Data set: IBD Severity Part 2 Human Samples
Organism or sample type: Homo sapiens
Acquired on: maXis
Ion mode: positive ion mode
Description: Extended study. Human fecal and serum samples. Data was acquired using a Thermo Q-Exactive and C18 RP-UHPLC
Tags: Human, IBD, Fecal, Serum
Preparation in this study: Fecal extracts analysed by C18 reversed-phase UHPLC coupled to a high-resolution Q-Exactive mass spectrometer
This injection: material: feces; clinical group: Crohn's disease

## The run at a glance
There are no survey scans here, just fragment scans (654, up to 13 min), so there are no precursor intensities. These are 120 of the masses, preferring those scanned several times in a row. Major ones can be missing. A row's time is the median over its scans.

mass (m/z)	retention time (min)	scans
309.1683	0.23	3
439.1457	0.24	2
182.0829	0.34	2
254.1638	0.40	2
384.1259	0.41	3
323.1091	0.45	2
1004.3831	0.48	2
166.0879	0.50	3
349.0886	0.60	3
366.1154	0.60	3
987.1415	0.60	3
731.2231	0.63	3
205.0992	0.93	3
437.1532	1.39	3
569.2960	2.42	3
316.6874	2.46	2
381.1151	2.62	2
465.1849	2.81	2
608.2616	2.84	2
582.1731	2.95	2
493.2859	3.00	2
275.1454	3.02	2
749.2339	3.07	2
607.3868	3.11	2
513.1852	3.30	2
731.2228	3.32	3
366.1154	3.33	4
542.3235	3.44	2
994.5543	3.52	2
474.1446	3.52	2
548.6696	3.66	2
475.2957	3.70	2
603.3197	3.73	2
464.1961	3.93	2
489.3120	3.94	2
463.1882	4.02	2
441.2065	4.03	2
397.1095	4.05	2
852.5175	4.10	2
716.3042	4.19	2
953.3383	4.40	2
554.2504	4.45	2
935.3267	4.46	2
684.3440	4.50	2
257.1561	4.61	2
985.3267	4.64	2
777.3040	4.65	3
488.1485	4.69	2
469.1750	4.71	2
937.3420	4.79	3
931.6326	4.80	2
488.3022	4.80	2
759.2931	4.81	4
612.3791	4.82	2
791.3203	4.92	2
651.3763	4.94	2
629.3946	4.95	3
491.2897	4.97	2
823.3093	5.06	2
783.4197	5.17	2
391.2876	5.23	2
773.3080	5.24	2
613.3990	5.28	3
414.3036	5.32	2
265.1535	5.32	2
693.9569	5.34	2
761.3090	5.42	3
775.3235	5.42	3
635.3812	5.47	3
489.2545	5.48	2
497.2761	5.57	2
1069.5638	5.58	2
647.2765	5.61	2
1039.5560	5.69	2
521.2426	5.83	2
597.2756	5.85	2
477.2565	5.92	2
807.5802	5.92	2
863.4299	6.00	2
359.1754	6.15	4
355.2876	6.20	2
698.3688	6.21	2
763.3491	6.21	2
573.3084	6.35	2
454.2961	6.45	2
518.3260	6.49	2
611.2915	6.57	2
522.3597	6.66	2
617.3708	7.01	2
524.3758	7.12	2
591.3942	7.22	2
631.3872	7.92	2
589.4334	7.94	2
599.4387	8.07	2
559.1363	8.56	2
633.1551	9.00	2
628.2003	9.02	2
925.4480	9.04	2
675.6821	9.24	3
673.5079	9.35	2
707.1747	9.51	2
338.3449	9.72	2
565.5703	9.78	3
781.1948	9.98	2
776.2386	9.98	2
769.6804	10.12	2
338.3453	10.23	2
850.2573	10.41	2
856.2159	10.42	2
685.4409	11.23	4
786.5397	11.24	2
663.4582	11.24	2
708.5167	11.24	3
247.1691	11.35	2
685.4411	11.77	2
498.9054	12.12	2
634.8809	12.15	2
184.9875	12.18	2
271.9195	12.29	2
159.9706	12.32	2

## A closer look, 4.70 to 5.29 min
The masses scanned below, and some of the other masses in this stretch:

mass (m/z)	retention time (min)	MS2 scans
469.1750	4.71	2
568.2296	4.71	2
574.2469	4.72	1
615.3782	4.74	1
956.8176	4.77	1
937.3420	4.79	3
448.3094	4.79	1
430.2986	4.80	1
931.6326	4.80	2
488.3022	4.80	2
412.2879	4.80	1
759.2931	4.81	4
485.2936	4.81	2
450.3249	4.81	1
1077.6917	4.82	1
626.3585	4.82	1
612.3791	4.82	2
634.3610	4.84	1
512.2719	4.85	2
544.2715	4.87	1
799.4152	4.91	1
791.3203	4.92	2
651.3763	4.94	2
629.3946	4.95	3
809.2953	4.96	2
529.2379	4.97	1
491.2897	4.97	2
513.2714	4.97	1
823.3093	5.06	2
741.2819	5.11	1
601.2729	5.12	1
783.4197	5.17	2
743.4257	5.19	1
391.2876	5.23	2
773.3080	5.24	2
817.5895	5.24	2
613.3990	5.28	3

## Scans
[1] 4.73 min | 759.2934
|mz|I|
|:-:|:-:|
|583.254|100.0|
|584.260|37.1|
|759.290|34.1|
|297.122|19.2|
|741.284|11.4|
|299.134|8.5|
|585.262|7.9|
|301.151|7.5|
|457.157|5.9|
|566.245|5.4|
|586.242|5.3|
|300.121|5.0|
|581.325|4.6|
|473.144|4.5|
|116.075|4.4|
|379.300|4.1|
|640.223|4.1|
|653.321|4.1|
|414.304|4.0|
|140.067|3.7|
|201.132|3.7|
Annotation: Likely formula C39H42N4O12 ([M+H]+, ion C39H43N4O12+). Class: Tetrapyrroles and derivatives.
Peak formulas, by exact mass: 759.290 precursor; 566.245 C37H32N3O3+; 473.144 C24H25O10+; 457.157 C18H25N4O10+; 301.151 C12H21N4O5+; 299.134 C11H23O9+; 297.122 C17H17N2O3+

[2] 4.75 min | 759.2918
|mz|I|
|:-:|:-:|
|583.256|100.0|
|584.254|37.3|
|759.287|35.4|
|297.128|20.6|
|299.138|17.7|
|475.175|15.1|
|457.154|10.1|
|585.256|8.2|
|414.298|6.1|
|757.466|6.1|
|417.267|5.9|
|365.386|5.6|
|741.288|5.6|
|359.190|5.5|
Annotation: Likely formula C39H42N4O12 ([M+H]+, ion C39H43N4O12+). Class: Tetrapyrroles and derivatives.
Peak formulas, by exact mass: 759.287 precursor; 584.254 C37H34N3O4+; 583.256 C33H35N4O6+; 457.154 C30H21N2O3+; 299.138 C14H21NO6+•; 297.128 C22H17O+

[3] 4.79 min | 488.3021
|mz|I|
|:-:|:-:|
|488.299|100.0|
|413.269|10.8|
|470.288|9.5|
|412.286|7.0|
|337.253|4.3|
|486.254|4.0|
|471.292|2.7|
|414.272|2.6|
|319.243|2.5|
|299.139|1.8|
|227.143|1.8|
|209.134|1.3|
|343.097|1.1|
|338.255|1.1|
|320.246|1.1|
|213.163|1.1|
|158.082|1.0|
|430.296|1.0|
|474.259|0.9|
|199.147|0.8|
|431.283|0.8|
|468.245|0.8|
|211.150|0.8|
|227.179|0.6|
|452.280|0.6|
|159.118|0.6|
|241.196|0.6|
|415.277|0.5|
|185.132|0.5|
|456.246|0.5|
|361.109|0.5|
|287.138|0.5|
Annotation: [M+Na]+ of C26H43NO6; best candidate, uncertain: glycocholic acid, CC(CCC(=O)NCC(=O)O)C1CCC2C3C(O)CC4CC(O)CCC4(C)C3CC(O)C12C. Class: Steroids and steroid derivatives.
Peak formulas, by exact mass: 488.299 precursor; 470.288 C26H41NNaO5+; 430.296 C26H40NO4+; 413.269 C26H37O4+; 412.286 C26H38NO3+; 337.253 C24H33O+; 319.243 C24H31+; 241.196 C18H25+; 227.179 C17H23+; 227.143 C16H19O+; 213.163 C16H21+; 199.147 C15H19+; 185.132 C14H17+; 159.118 C12H15+; 158.082 C7H12NO3+
Candidates for C26H43NO6 [M+Na]+, with the chance of each: glycocholic acid, CC(CCC(=O)NCC(=O)O)C1CCC2C3C(O)CC4CC(O)CCC4(C)C3CC(O)C12C, p=0.63; CC(CCC(=O)NCC(=O)O)C1CCC2C3(O)CCC4CC(O)CCC4(C)C3CC(O)C12C, p=0.04; not listed, p=0.33

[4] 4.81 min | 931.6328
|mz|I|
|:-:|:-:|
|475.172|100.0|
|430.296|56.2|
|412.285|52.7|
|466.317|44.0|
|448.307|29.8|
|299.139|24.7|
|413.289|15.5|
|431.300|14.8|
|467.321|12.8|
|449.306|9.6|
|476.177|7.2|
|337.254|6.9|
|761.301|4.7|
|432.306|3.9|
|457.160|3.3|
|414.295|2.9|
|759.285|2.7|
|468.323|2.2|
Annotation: Elutes with scan 3, and the two masses fit one molecule, C26H43NO6, as [M+Na]+ there and [2M+H]+ here. The ion is then C52H87N2O12+.
Peak formulas, by exact mass: 475.172 C23H27N2O9+; 466.317 C26H44NO6+; 449.306 C30H41O3+; 448.307 C26H42NO5+; 430.296 C26H40NO4+; 412.285 C26H38NO3+; 337.254 C24H33O+; 299.139 C17H19N2O3+

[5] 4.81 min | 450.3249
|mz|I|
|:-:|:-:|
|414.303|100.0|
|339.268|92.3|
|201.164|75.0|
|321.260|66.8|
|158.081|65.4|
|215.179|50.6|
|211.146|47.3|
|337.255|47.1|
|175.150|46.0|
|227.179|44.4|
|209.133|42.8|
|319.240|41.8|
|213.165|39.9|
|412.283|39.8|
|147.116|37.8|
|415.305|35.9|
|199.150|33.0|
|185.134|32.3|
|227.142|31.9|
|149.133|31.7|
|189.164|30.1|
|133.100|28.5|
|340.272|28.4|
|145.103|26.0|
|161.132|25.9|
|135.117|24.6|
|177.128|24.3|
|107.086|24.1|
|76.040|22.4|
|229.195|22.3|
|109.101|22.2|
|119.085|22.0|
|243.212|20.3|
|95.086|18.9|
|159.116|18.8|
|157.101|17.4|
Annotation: By mass alone: 161.132 C12H17+, 159.116 C12H15+, 158.081 C7H12NO3+, 157.101 C12H13+, 149.133 C11H17+, 147.116 C11H15+, 135.117 C10H15+, 119.085 C9H11+, 109.101 C8H13+, 76.040 C2H6NO2+.

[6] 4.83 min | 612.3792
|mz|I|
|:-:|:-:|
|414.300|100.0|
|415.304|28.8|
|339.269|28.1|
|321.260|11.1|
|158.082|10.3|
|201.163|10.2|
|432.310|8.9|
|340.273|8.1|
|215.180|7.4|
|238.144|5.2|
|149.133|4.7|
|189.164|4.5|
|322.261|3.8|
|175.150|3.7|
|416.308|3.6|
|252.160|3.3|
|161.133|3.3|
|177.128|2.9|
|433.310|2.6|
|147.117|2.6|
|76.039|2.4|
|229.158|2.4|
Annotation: Likely formula C32H53NO10 ([M+H]+, ion C32H54NO10+). Class: Steroids and steroid derivatives.
Peak formulas, by exact mass: 432.310 C26H42NO4+; 414.300 C26H40NO3+; 339.269 C24H35O+; 238.144 C13H20NO3+; 215.180 C16H23+; 201.163 C15H21+; 189.164 C14H21+; 158.082 C7H12NO3+; 149.133 C11H17+
Candidates for C32H53NO10 [M+H]+, with the chance of each: CC(CCC(=O)NCC(=O)O)C1CCC2C3C(O)CC4CC(OC5OC(CO)C(O)C(O)C5O)CCC4(C)C3CCC12C (in silico), p=0.11; CC(CCC(=O)NCC(=O)O)C1CCC2C3CCC4CC(OC5OC(CO)C(O)C(O)C5O)CCC4(C)C3CC(O)C12C, p=0.06; not listed, p=0.83

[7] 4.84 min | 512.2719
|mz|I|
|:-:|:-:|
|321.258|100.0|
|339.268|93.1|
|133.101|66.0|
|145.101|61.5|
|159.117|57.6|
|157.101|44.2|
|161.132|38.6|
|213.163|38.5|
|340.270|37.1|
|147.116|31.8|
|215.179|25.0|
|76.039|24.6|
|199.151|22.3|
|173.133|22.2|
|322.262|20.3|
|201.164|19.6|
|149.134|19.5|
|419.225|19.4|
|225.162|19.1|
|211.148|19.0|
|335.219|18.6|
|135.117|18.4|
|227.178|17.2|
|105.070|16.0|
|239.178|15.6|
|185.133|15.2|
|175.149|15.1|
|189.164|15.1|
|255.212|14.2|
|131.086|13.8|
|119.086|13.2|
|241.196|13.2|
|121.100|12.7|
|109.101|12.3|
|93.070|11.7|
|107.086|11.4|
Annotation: Best ion formula, uncertain: C26H42NO7S+. Class: Steroids and steroid derivatives.
Peak formulas, by exact mass: 419.225 C24H35O4S+; 339.268 C24H35O+; 321.258 C24H33+; 241.196 C18H25+; 215.179 C16H23+; 213.163 C16H21+; 211.148 C16H19+; 201.164 C15H21+; 199.151 C12H23S+; 189.164 C14H21+; 185.133 C14H17+; 175.149 C13H19+; 173.133 C13H17+; 161.132 C12H17+; 159.117 C12H15+; 157.101 C12H13+; 147.116 C11H15+; 145.101 C11H13+; 135.117 C10H15+; 133.101 C10H13+; 131.086 C10H11+; 119.086 C9H11+; 109.101 C8H13+; 107.086 C8H11+; 105.070 C8H9+; 93.070 C7H9+; 76.039 C2H6NO2+
Candidates for C26H41NO7S [M+H]+, with the chance of each: CC(CCC(=O)NCC(=O)O)C1CCC2C3CC=C4CC(OS(=O)(=O)O)CCC4(C)C3CCC12C, p=0.13; not listed, p=0.87

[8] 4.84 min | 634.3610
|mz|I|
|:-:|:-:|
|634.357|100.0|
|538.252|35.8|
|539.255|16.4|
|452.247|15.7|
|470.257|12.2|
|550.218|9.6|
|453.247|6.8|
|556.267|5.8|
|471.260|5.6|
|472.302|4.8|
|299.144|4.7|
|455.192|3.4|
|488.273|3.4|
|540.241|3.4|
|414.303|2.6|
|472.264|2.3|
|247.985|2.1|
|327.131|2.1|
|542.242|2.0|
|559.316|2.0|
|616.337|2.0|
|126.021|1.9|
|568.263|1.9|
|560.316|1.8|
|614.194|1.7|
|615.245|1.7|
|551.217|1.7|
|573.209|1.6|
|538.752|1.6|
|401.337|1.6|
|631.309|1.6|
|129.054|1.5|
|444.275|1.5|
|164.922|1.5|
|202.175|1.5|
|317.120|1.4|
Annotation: Elutes with scan 6, and together they fit one molecule, C32H53NO10, as [M+H]+ there and [M+Na]+ here. That would make the ion C32H53NNaO10+.

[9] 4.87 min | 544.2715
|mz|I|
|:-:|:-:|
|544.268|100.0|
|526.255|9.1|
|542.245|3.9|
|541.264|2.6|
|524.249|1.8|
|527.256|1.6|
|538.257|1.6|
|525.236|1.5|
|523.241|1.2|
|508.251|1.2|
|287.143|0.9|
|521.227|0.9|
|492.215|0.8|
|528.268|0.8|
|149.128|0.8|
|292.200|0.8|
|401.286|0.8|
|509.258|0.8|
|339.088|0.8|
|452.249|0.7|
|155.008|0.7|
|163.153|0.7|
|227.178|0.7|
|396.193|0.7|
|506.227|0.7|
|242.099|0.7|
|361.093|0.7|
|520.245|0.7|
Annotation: Best ion formula, uncertain: C31H39NNaO6+.

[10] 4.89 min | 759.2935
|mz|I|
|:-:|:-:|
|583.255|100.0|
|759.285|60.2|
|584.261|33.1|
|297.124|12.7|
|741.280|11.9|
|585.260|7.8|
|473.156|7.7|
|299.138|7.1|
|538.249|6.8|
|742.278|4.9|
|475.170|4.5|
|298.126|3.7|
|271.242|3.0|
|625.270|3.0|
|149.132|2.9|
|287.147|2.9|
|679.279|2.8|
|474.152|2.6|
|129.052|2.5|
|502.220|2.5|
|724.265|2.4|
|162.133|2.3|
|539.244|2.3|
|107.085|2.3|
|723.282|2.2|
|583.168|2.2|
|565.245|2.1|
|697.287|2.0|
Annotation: Likely formula C39H42N4O12 ([M+H]+, ion C39H43N4O12+). Class: Tetrapyrroles and derivatives.
Peak formulas, by exact mass: 759.285 precursor; 741.280 C39H41N4O11+; 583.255 C33H35N4O6+; 538.249 C36H32N3O2+; 473.156 C23H25N2O9+; 299.138 C17H19N2O3+; 297.124 C17H17N2O3+

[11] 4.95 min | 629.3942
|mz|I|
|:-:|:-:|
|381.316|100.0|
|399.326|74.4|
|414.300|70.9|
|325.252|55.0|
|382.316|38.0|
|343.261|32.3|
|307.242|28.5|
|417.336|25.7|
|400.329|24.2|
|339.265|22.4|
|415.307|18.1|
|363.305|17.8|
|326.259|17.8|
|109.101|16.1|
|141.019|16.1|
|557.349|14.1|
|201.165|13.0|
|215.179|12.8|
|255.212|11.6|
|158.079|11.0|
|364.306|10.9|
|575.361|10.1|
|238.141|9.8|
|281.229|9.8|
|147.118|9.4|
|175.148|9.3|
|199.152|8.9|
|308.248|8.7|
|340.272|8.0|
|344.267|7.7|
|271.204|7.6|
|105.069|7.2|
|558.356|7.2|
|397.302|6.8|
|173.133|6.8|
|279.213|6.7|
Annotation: Ion formula C33H57O11+; adduct and structure open. This ion alone may not settle the call.

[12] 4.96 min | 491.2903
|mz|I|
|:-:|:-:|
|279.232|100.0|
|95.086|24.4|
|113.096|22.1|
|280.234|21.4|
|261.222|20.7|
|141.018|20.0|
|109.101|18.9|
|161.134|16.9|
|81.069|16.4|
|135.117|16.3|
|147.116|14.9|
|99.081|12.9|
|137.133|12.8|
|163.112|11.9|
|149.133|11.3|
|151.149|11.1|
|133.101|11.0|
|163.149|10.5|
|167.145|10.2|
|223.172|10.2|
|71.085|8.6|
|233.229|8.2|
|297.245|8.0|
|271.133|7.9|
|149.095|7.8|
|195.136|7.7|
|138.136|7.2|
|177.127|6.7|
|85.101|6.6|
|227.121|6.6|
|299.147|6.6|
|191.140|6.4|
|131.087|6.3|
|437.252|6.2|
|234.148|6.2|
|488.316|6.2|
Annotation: Likely formula C24H42O10 ([M+H]+, ion C24H43O10+). Class: Fatty Acyls.
Peak formulas, by exact mass: 437.252 C24H37O7+; 279.232 C18H31O2+; 261.222 C18H29O+; 177.127 C12H17O+; 163.149 C12H19+; 163.112 C11H15O+; 151.149 C11H19+; 149.133 C11H17+; 147.116 C11H15+; 141.018 C6H5O4+; 137.133 C10H17+; 135.117 C10H15+; 133.101 C10H13+; 113.096 C7H13O+; 109.101 C8H13+; 99.081 C6H11O+; 95.086 C7H11+; 85.101 C6H13+; 81.069 C6H9+; 71.085 C5H11+
Candidates for C24H42O10 [M+H]+, with the chance of each: 12-Hydroxy-13-O-glucuronoside-octadec-9Z-enoate, CCCCCC(O)C(CC=CCCCCCCCC(=O)O)OC1OC(C(=O)O)C(O)C(O)C1O, p=0.10; 12-O-Glucuronoside-13-hydroxyoctadec-9Z-enoate, CCCCCC(OC1OC(C(=O)O)C(O)C(O)C1O)C(O)CC=CCCCCCCCC(=O)O, p=0.10; 9-Hydroxy-10-O-glucuronoside-12Z-octadecenoate, CCCCCC=CCC(OC1OC(C(=O)O)C(O)C(O)C1O)C(O)CCCCCCCC(=O)O, p=0.09; 10-Hydroxy-octadec-12Z-enoate-9-glucuronide, CCCCCC=CCC(O)C(CCCCCCCC(=O)O)OC1OC(C(=O)O)C(O)C(O)C1O, p=0.04; not listed, p=0.67

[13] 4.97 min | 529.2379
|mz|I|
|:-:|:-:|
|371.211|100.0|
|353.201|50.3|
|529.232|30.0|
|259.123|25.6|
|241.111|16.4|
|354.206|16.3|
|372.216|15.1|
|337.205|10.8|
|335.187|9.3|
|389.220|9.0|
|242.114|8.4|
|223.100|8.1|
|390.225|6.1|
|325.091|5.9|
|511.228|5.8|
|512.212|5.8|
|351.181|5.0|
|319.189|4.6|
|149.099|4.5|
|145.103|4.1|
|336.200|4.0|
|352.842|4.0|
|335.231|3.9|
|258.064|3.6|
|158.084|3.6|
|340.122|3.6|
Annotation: Mass differences fit C6H8O6 to 353.201. Tentative formulas, best first: C23H37N4O8S+, score 0.30.

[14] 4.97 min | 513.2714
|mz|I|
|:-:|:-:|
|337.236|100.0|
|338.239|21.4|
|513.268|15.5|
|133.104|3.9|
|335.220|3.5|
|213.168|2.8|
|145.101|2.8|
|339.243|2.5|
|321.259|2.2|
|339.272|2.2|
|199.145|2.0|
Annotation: Comes out with scan 12, and the two masses fit one molecule, C24H42O10, as [M+H]+ there and [M+Na]+ here. The ion is then C24H42NaO10+.
Peak formulas, by exact mass: 513.268 precursor; 337.236 C18H34NaO4+
Candidates for C24H42O10 [M+Na]+, with the chance of each: 10-Hydroxy-octadec-12Z-enoate-9-glucuronide, CCCCCC=CCC(O)C(CCCCCCCC(=O)O)OC1OC(C(=O)O)C(O)C(O)C1O, p=0.09; 9-Hydroxy-10-O-glucuronoside-12Z-octadecenoate, CCCCCC=CCC(OC1OC(C(=O)O)C(O)C(O)C1O)C(O)CCCCCCCC(=O)O, p=0.07; 12-Hydroxy-13-O-glucuronoside-octadec-9Z-enoate, CCCCCC(O)C(CC=CCCCCCCCC(=O)O)OC1OC(C(=O)O)C(O)C(O)C1O, p=0.06; 12-O-Glucuronoside-13-hydroxyoctadec-9Z-enoate, CCCCCC(OC1OC(C(=O)O)C(O)C(O)C1O)C(O)CC=CCCCCCCCC(=O)O, p=0.06; not listed, p=0.72

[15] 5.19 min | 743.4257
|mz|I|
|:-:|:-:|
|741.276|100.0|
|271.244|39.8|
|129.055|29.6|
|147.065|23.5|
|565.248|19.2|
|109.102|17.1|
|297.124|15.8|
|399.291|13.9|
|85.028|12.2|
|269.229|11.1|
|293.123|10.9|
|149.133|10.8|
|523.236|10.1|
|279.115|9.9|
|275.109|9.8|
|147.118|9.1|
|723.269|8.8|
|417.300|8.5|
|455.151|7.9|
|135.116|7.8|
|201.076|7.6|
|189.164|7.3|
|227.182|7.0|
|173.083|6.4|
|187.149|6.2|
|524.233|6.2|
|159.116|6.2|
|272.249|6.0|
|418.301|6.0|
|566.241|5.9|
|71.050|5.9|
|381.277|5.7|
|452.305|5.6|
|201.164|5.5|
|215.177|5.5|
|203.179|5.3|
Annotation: Best ion formula, uncertain: C38H63O14+.

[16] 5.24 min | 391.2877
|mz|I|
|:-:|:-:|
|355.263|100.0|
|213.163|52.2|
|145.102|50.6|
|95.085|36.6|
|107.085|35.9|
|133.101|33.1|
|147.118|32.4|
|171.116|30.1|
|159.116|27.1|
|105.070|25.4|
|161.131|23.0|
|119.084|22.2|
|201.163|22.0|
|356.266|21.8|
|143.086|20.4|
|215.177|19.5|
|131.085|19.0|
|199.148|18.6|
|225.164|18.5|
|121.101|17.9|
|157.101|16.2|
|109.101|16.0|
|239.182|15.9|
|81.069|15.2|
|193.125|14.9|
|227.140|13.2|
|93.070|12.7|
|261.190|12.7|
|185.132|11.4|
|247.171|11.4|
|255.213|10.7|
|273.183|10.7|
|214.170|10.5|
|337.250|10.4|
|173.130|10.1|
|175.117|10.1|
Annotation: cholic acid, C24H40O5, [M+H-H2O]+, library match (level 2). SMILES CC(CCC(=O)O)C1CCC2C3C(O)CC4CC(O)CCC4(C)C3CC(O)C12C No standard was run, so an isomer is possible. Belongs to Lipids and lipid-like molecules > Steroids and steroid derivatives.
Peak formulas, by exact mass: 355.263 C24H35O2+; 213.163 C16H21+; 199.148 C15H19+; 185.132 C14H17+; 159.116 C12H15+; 157.101 C12H13+; 147.118 C11H15+; 133.101 C10H13+; 131.085 C10H11+; 121.101 C9H13+; 109.101 C8H13+; 107.085 C8H11+; 105.070 C8H9+; 95.085 C7H11+

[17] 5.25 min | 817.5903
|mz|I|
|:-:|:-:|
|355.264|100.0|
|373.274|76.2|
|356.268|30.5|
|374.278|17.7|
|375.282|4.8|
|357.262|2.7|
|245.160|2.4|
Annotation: Comes out with scan 16, and the two masses fit one molecule, C24H40O5, as [M+H-H2O]+ there and [2M+H]+ here. So this ion is probably C48H81O10+.
Peak formulas, by exact mass: 373.274 C24H37O3+; 355.264 C24H35O2+

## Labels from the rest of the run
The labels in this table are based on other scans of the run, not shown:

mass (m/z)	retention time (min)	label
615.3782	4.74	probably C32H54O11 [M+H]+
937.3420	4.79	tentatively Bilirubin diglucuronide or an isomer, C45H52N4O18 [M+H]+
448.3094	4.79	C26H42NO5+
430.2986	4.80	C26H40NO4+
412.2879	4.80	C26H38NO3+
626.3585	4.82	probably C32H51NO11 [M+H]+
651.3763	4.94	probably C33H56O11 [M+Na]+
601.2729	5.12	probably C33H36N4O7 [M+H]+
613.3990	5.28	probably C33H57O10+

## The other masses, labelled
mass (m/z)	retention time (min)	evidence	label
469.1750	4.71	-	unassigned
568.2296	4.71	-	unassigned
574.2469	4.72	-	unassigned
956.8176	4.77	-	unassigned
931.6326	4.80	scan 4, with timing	probably [2M+H]+ of the molecule that gives 488.3022 (tentatively glycocholic acid)
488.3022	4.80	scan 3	tentatively glycocholic acid, C26H43NO6 [M+Na]+
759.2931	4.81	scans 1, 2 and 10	probably C39H42N4O12 [M+H]+
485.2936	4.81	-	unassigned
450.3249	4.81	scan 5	unassigned
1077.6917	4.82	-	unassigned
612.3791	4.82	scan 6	probably C32H53NO10 [M+H]+
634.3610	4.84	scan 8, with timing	probably [M+Na]+ of the molecule that gives 612.3791 (C32H53NO10)
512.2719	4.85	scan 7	tentatively C26H42NO7S+
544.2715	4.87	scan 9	tentatively C31H39NNaO6+
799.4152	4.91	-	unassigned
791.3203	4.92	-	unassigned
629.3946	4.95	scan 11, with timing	probably [M+H]+ of the molecule that gives 651.3763 (C33H56O11)
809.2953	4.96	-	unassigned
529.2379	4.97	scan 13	unassigned
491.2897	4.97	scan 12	probably C24H42O10 [M+H]+
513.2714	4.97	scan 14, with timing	probably [M+Na]+ of the molecule that gives 491.2897 (C24H42O10)
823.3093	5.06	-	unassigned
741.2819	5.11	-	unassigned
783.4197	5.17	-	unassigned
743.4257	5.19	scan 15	tentatively C38H63O14+
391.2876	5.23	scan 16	putatively cholic acid, C24H40O5 [M+H-H2O]+
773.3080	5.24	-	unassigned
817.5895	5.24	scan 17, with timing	probably [2M+H]+ of the molecule that gives 391.2876 (putatively cholic acid)

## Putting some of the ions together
- At 4.80 min, 2 masses probably come from one molecule, tentatively glycocholic acid (C26H43NO6): 488.3022 [M+Na]+ and 931.6326 [2M+H]+.
- At 4.82 min, 2 masses probably come from one molecule, C32H53NO10: 612.3791 [M+H]+ and 634.3610 [M+Na]+.
- At 4.94 min, 2 masses probably come from one molecule, C33H56O11: 651.3763 [M+Na]+ and 629.3946 [M+H]+.
- At 4.97 min, 2 masses probably come from one molecule, C24H42O10: 491.2897 [M+H]+ and 513.2714 [M+Na]+.
- At 5.23 min, 2 masses probably come from one molecule, putatively cholic acid (C24H40O5): 391.2876 [M+H-H2O]+ and 817.5895 [2M+H]+.